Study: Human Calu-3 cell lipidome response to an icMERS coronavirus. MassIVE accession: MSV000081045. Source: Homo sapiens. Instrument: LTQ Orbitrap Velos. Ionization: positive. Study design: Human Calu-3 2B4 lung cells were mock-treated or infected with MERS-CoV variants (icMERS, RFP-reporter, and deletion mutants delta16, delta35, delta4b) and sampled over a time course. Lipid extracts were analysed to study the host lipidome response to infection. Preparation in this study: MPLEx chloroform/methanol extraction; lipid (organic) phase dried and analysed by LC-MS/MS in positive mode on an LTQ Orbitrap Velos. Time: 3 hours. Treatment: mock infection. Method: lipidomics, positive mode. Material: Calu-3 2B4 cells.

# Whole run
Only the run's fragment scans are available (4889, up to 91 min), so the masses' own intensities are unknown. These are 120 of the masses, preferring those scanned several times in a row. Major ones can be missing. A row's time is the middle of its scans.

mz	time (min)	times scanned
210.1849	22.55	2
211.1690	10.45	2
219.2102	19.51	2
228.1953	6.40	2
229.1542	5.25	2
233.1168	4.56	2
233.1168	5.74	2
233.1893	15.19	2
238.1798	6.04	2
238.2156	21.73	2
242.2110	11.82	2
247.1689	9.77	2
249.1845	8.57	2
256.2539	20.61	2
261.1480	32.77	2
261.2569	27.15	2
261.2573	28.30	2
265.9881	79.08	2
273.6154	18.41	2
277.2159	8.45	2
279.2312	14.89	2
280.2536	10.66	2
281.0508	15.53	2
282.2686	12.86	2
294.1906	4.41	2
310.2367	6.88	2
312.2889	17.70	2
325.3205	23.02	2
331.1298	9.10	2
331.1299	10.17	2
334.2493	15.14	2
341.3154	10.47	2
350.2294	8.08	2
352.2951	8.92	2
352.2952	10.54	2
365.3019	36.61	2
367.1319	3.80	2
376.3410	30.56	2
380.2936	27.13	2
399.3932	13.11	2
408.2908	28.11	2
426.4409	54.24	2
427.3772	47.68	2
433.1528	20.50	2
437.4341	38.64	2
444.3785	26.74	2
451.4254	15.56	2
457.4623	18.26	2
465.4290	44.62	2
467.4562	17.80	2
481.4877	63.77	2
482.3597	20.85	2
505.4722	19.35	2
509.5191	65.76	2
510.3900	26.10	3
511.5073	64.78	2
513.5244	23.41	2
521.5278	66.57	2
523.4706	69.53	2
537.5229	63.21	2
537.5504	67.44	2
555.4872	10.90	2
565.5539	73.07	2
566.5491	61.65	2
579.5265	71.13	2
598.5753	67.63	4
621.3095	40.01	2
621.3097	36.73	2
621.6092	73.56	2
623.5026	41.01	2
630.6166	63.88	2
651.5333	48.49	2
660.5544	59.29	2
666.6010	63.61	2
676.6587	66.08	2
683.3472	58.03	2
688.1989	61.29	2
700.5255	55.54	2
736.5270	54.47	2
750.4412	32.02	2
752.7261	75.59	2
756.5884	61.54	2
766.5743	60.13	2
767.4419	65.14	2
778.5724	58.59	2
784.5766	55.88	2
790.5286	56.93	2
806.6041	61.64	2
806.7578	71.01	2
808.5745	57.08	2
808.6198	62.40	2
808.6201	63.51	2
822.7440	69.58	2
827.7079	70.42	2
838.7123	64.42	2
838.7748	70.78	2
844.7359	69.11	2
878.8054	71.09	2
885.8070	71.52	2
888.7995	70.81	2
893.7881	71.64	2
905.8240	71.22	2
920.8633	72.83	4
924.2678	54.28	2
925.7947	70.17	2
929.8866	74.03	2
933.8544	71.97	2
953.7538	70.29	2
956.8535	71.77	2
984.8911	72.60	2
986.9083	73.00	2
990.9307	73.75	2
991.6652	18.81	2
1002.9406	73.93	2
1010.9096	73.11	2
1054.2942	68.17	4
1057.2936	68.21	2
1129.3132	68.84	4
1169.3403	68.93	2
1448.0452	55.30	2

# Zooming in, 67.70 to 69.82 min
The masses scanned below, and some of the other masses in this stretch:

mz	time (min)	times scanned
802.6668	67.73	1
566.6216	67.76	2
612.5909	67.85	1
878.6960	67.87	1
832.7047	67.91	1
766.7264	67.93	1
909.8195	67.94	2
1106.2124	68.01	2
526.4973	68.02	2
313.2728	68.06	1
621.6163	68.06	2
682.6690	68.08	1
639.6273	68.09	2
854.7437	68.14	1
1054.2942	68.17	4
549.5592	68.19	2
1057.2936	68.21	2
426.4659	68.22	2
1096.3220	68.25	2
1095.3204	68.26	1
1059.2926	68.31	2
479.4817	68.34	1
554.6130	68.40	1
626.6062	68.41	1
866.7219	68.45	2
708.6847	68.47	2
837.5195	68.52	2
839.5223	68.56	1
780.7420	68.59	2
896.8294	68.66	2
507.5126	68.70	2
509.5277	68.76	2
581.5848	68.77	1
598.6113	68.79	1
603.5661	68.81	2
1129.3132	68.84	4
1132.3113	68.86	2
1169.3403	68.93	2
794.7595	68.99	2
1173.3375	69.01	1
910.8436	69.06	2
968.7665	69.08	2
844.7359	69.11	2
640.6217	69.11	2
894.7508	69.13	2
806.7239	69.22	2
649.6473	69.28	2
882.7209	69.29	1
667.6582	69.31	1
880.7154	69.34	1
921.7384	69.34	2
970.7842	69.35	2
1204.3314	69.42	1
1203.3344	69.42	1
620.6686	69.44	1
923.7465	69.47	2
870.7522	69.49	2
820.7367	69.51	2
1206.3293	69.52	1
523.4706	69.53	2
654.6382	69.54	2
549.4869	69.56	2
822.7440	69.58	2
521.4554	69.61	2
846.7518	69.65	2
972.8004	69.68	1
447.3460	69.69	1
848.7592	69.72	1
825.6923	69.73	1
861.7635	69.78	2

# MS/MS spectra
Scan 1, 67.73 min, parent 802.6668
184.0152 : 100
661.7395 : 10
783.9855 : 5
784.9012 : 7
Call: Likely the lipid PC O-38:1 (C46H92NO7P, [M+H]+). This scan alone may not settle the call.
Peak assignments: 184.0152 C7H7NO3P+

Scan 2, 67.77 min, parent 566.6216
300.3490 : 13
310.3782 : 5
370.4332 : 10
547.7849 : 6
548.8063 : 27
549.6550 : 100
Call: Tentative composition C38H80NO+. This scan alone may not settle the call. Much of the strong signal is not assigned to this ion.

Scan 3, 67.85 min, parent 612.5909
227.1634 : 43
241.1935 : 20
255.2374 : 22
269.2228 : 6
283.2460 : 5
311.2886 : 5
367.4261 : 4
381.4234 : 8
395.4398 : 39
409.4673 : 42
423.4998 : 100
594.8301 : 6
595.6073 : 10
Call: C38H78NO4+; most likely C38H74O4 as [M+NH4]+. No structure assigned.

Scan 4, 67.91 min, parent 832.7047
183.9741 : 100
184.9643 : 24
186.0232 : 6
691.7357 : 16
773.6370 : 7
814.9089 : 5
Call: Tentative composition C48H97NO7P+. The selected precursor is its M+2 isotope peak.

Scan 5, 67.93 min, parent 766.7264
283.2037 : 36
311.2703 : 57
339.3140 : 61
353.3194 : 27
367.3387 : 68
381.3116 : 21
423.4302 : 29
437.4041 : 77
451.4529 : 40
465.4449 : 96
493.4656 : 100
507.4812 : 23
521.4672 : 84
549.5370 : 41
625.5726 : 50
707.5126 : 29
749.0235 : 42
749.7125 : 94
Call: Tentative composition C48H96NO5+.

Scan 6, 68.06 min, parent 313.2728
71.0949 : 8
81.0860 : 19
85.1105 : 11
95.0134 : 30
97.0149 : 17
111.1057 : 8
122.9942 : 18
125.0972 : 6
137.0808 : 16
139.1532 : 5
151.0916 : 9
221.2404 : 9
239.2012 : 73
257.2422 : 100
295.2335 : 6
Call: Tentative composition C19H37O3+. Much of the strong signal is not assigned to this ion.

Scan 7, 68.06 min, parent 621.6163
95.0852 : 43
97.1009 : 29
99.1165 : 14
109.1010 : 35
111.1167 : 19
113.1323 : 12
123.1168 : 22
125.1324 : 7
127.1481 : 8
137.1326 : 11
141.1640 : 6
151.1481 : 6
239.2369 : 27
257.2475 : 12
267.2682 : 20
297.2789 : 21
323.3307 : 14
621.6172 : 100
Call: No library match. Candidate ion formulas, none certain: C41H81O3+, score 0.86. The first would be C41H80O3 as [M+H]+. Assuming C41H81O3+: fragment formulas: 323.3307 C22H43O+, 297.2789 C19H37O2+, 267.2682 C18H35O+, 257.2475 C16H33O2+, 239.2369 C16H31O+, 151.1481 C11H19+, 141.1640 C10H21+, 137.1326 C10H17+, 127.1481 C9H19+, 125.1324 C9H17+, 123.1168 C9H15+, 113.1323 C8H17+, 111.1167 C8H15+, 109.1010 C8H13+, 99.1165 C7H15+, 97.1009 C7H13+, 95.0852 C7H11+.

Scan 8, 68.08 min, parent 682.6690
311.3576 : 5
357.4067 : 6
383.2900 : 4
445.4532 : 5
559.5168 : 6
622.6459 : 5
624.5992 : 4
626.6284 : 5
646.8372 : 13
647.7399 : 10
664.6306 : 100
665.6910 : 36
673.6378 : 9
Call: Tentative composition C43H88NO4+.

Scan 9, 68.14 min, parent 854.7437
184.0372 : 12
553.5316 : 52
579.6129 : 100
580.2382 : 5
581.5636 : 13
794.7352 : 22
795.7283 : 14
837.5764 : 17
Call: The ion is C51H100NO8+. This scan alone may not settle the call.

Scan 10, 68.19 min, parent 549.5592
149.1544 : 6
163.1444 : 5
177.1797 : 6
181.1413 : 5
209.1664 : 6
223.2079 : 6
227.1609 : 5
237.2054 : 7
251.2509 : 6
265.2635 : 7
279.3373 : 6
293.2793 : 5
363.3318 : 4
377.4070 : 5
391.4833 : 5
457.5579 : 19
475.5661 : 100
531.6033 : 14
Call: Tentative composition C37H73O2+. This scan alone may not settle the call. Much of the strong signal is not assigned to this ion.

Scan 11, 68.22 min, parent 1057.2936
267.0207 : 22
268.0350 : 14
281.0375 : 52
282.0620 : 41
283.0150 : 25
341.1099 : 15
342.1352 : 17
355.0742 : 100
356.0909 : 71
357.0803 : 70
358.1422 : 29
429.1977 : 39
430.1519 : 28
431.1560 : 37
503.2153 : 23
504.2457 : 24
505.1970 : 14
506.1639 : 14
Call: Reads as siloxane background ion. This scan alone may not settle the call.

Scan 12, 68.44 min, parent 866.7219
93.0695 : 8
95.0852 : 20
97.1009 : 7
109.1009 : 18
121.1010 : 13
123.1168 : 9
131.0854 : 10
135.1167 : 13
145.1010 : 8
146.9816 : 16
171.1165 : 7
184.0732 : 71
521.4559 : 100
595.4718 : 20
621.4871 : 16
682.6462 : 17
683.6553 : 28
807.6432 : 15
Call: [M+NH4]+ of TG 52:7, C55H92O6 (rule-based lipid annotation). Only the total of carbons and double bonds is known.
Peak assignments: 683.6553 C43H87O5+; 621.4871 C41H65O4+; 595.4718 C39H63O4+; 521.4559 C33H61O4+; 171.1165 C13H15+; 145.1010 C11H13+; 135.1167 C10H15+; 131.0854 C10H11+; 123.1168 C9H15+; 121.1010 C9H13+; 109.1009 C8H13+; 97.1009 C7H13+; 95.0852 C7H11+; 93.0695 C7H9+

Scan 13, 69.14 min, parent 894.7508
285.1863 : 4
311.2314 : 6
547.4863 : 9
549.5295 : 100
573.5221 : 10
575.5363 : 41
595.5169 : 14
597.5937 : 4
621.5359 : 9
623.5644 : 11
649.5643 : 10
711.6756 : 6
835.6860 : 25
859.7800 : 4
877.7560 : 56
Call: Tentative composition C57H100NO6+.

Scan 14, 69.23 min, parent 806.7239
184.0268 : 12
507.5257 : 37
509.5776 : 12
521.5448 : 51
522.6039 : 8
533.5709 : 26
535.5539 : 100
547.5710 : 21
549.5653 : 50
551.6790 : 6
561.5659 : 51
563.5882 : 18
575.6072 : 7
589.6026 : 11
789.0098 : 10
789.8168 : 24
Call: The ion is C50H96NO6+. This scan alone may not settle the call.

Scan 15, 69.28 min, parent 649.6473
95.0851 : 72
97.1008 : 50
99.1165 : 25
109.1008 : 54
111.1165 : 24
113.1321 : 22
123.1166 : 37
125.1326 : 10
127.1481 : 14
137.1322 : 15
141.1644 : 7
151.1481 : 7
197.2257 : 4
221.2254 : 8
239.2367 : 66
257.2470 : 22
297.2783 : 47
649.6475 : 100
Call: Tentative composition C43H85O3+. Another ion of the same compound would help confirm this.
Peak assignments: 649.6475 C43H85O3+ precursor; 297.2783 C19H37O2+; 257.2470 C16H33O2+; 239.2367 C16H31O+; 221.2254 C16H29+; 197.2257 C14H29+; 151.1481 C11H19+; 141.1644 C10H21+; 137.1322 C10H17+; 127.1481 C9H19+; 125.1326 C9H17+; 123.1166 C9H15+; 113.1321 C8H17+; 111.1165 C8H15+; 109.1008 C8H13+; 99.1165 C7H15+; 97.1008 C7H13+; 95.0851 C7H11+

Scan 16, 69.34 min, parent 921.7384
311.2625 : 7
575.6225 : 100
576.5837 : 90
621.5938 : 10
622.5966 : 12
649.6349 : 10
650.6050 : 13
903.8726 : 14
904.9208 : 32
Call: Tentative composition C54H102N2O7P+. Another ion of the same compound would help confirm this.
Peak assignments: 621.5938 C39H77N2O3+; 575.6225 C39H79N2+

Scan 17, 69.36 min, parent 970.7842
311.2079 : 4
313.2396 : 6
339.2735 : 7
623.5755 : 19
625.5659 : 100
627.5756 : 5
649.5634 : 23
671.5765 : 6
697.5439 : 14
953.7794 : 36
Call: Tentative composition C63H104NO6+. This scan alone may not settle the call.

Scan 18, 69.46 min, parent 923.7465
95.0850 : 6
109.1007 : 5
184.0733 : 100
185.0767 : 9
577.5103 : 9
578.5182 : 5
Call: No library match. Formula: undetermined. Fragments with one fitting formula: 109.1007 C8H13+, 95.0850 C7H11+.

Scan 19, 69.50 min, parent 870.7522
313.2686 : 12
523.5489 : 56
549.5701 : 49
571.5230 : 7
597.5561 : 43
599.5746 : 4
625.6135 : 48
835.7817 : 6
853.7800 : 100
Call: Tentative composition C55H100NO6+.

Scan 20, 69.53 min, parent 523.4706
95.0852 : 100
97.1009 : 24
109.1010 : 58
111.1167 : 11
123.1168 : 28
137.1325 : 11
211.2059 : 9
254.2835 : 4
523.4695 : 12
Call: Tentative composition C33H63O4+.
Peak assignments: 523.4695 C33H63O4+ precursor; 211.2059 C14H27O+; 137.1325 C10H17+; 123.1168 C9H15+; 111.1167 C8H15+; 109.1010 C8H13+; 97.1009 C7H13+; 95.0852 C7H11+

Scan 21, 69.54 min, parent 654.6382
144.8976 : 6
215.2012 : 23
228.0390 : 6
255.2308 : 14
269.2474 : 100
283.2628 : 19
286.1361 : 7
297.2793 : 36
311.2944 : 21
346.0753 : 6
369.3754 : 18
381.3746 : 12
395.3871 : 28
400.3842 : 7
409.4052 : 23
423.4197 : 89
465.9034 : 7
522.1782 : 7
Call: [M+NH4]+ of C41H80O4; a weak lead is 9-tetracosanoyloxyheptadecanoic acid, CCCCCCCCCCCCCCCCCCCCCCCC(=O)OC(CCCCCCCC)CCCCCCCC(=O)O or something close to it. Likely class: Fatty Acyls.
Peak assignments: 423.4197 C28H55O2+; 409.4052 C27H53O2+; 395.3871 C26H51O2+; 311.2944 C20H39O2+; 297.2793 C19H37O2+; 283.2628 C18H35O2+; 269.2474 C17H33O2+; 255.2308 C16H31O2+; 215.2012 C13H27O2+

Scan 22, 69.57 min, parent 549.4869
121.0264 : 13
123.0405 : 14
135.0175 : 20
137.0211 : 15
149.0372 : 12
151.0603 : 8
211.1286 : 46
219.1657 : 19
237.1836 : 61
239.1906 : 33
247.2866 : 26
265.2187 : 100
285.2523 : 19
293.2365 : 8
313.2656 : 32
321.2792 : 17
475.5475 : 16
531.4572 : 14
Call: Tentative composition C35H65O4+.

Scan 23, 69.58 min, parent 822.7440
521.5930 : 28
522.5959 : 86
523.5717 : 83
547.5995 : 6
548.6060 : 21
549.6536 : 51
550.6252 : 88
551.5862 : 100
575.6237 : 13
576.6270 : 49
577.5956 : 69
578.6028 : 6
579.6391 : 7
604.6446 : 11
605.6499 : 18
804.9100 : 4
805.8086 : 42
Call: Tentative composition C51H98NO6+. The selected precursor is its M+2 isotope peak.

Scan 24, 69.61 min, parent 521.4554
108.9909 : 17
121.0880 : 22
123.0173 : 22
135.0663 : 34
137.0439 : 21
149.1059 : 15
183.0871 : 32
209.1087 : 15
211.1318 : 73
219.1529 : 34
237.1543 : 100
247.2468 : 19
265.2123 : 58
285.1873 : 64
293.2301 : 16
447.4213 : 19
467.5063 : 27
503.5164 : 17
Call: The ion is C33H61O4+. This scan alone may not settle the call. Much of the strong signal is not assigned to this ion.

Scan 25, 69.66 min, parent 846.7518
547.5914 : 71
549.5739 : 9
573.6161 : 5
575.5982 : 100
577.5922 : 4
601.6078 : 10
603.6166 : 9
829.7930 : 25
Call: Tentative composition C53H100NO6+. This scan alone may not settle the call.
Peak assignments: 577.5922 C39H77O2+

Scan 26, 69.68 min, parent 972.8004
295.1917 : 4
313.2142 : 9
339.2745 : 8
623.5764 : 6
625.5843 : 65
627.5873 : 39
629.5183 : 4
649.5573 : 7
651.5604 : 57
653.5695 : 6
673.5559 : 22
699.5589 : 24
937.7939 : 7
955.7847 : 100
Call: Tentative composition C63H106NO6+.

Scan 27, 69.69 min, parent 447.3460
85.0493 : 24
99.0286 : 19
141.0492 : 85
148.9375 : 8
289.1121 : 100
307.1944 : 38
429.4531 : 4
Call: Tentative composition C28H47O4+. This scan alone may not settle the call. Much of the strong signal is not assigned to this ion.

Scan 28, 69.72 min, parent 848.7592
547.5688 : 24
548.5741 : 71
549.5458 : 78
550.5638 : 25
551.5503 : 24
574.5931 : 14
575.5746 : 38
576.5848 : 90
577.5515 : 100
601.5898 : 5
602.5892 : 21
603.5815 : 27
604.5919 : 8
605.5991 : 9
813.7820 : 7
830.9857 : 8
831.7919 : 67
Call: Tentative composition C53H100NO6+. The selected precursor is its M+2 isotope peak.

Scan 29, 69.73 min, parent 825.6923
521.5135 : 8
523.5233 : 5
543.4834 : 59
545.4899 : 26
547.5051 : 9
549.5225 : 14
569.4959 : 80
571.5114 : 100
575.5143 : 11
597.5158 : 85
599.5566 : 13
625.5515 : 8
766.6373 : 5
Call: The ion is C51H94NaO6+. This scan alone may not settle the call.

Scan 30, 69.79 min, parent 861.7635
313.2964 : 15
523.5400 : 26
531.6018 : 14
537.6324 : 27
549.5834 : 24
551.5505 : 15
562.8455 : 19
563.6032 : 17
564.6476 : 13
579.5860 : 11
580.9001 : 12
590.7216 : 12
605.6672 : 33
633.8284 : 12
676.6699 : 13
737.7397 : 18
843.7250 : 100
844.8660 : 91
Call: Tentative composition C53H101N2O6+. Another ion of the same compound would help confirm this.

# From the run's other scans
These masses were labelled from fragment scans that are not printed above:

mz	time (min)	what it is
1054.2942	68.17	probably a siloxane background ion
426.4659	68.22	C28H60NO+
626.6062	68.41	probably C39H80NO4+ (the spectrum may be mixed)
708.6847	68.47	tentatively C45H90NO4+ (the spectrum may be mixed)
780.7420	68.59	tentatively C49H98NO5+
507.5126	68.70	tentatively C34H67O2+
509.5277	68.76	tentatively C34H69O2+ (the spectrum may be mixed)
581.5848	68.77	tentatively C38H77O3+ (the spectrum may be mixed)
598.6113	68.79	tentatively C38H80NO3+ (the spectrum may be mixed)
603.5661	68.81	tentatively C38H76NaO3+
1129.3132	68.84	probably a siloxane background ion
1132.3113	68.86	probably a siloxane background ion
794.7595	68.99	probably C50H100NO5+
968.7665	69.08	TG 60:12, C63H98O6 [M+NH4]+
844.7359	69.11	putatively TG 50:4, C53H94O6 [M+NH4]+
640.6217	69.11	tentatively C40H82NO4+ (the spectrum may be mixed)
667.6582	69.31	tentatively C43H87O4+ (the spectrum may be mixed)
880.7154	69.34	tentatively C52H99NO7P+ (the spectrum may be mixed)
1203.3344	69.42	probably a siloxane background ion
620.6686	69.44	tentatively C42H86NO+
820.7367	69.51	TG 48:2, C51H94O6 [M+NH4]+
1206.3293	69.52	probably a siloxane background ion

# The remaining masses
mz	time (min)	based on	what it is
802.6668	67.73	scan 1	likely PC O-38:1, C46H92NO7P [M+H]+
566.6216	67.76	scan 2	tentatively C38H80NO+ (the spectrum may be mixed)
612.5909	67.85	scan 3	probably C38H74O4 [M+NH4]+
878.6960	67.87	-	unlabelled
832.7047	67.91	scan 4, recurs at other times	perhaps an isotope peak of C48H97NO7P+ (perhaps background, or a peak's tail)
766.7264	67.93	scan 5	tentatively C48H96NO5+
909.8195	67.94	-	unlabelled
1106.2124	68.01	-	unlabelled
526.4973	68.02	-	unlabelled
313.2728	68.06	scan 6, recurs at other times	tentatively C19H37O3+ (the spectrum may be mixed) (perhaps background, or a peak's tail)
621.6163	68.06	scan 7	unlabelled
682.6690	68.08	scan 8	tentatively C43H88NO4+
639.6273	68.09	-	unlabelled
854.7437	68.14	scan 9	probably C51H100NO8+
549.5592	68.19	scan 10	tentatively C37H73O2+ (the spectrum may be mixed)
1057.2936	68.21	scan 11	probably a siloxane background ion
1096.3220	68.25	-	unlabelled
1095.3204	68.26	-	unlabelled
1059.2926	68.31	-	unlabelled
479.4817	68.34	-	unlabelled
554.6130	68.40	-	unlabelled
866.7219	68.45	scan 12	TG 52:7, C55H92O6 [M+NH4]+
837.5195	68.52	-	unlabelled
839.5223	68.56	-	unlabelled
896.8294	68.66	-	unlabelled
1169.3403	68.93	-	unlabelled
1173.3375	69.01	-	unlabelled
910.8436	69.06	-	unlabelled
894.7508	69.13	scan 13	tentatively C57H100NO6+
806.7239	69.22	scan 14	probably C50H96NO6+
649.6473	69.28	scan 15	tentatively C43H85O3+
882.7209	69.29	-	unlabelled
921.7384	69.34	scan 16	tentatively C54H102N2O7P+
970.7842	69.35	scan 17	tentatively C63H104NO6+
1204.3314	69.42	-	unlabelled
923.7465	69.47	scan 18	unlabelled
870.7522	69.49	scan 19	tentatively C55H100NO6+
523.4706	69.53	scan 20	tentatively C33H63O4+
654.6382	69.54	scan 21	tentatively 9-tetracosanoyloxyheptadecanoic acid or an isomer, C41H80O4 [M+NH4]+
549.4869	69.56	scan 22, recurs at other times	tentatively C35H65O4+ (perhaps background, or a peak's tail)
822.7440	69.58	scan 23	perhaps an isotope peak of C51H98NO6+
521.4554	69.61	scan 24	probably C33H61O4+ (the spectrum may be mixed)
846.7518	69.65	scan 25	tentatively C53H100NO6+
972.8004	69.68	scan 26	tentatively C63H106NO6+
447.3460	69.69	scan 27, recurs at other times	tentatively C28H47O4+ (the spectrum may be mixed) (perhaps background, or a peak's tail)
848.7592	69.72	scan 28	perhaps an isotope peak of C53H100NO6+
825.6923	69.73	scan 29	probably C51H94NaO6+
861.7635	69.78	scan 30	tentatively C53H101N2O6+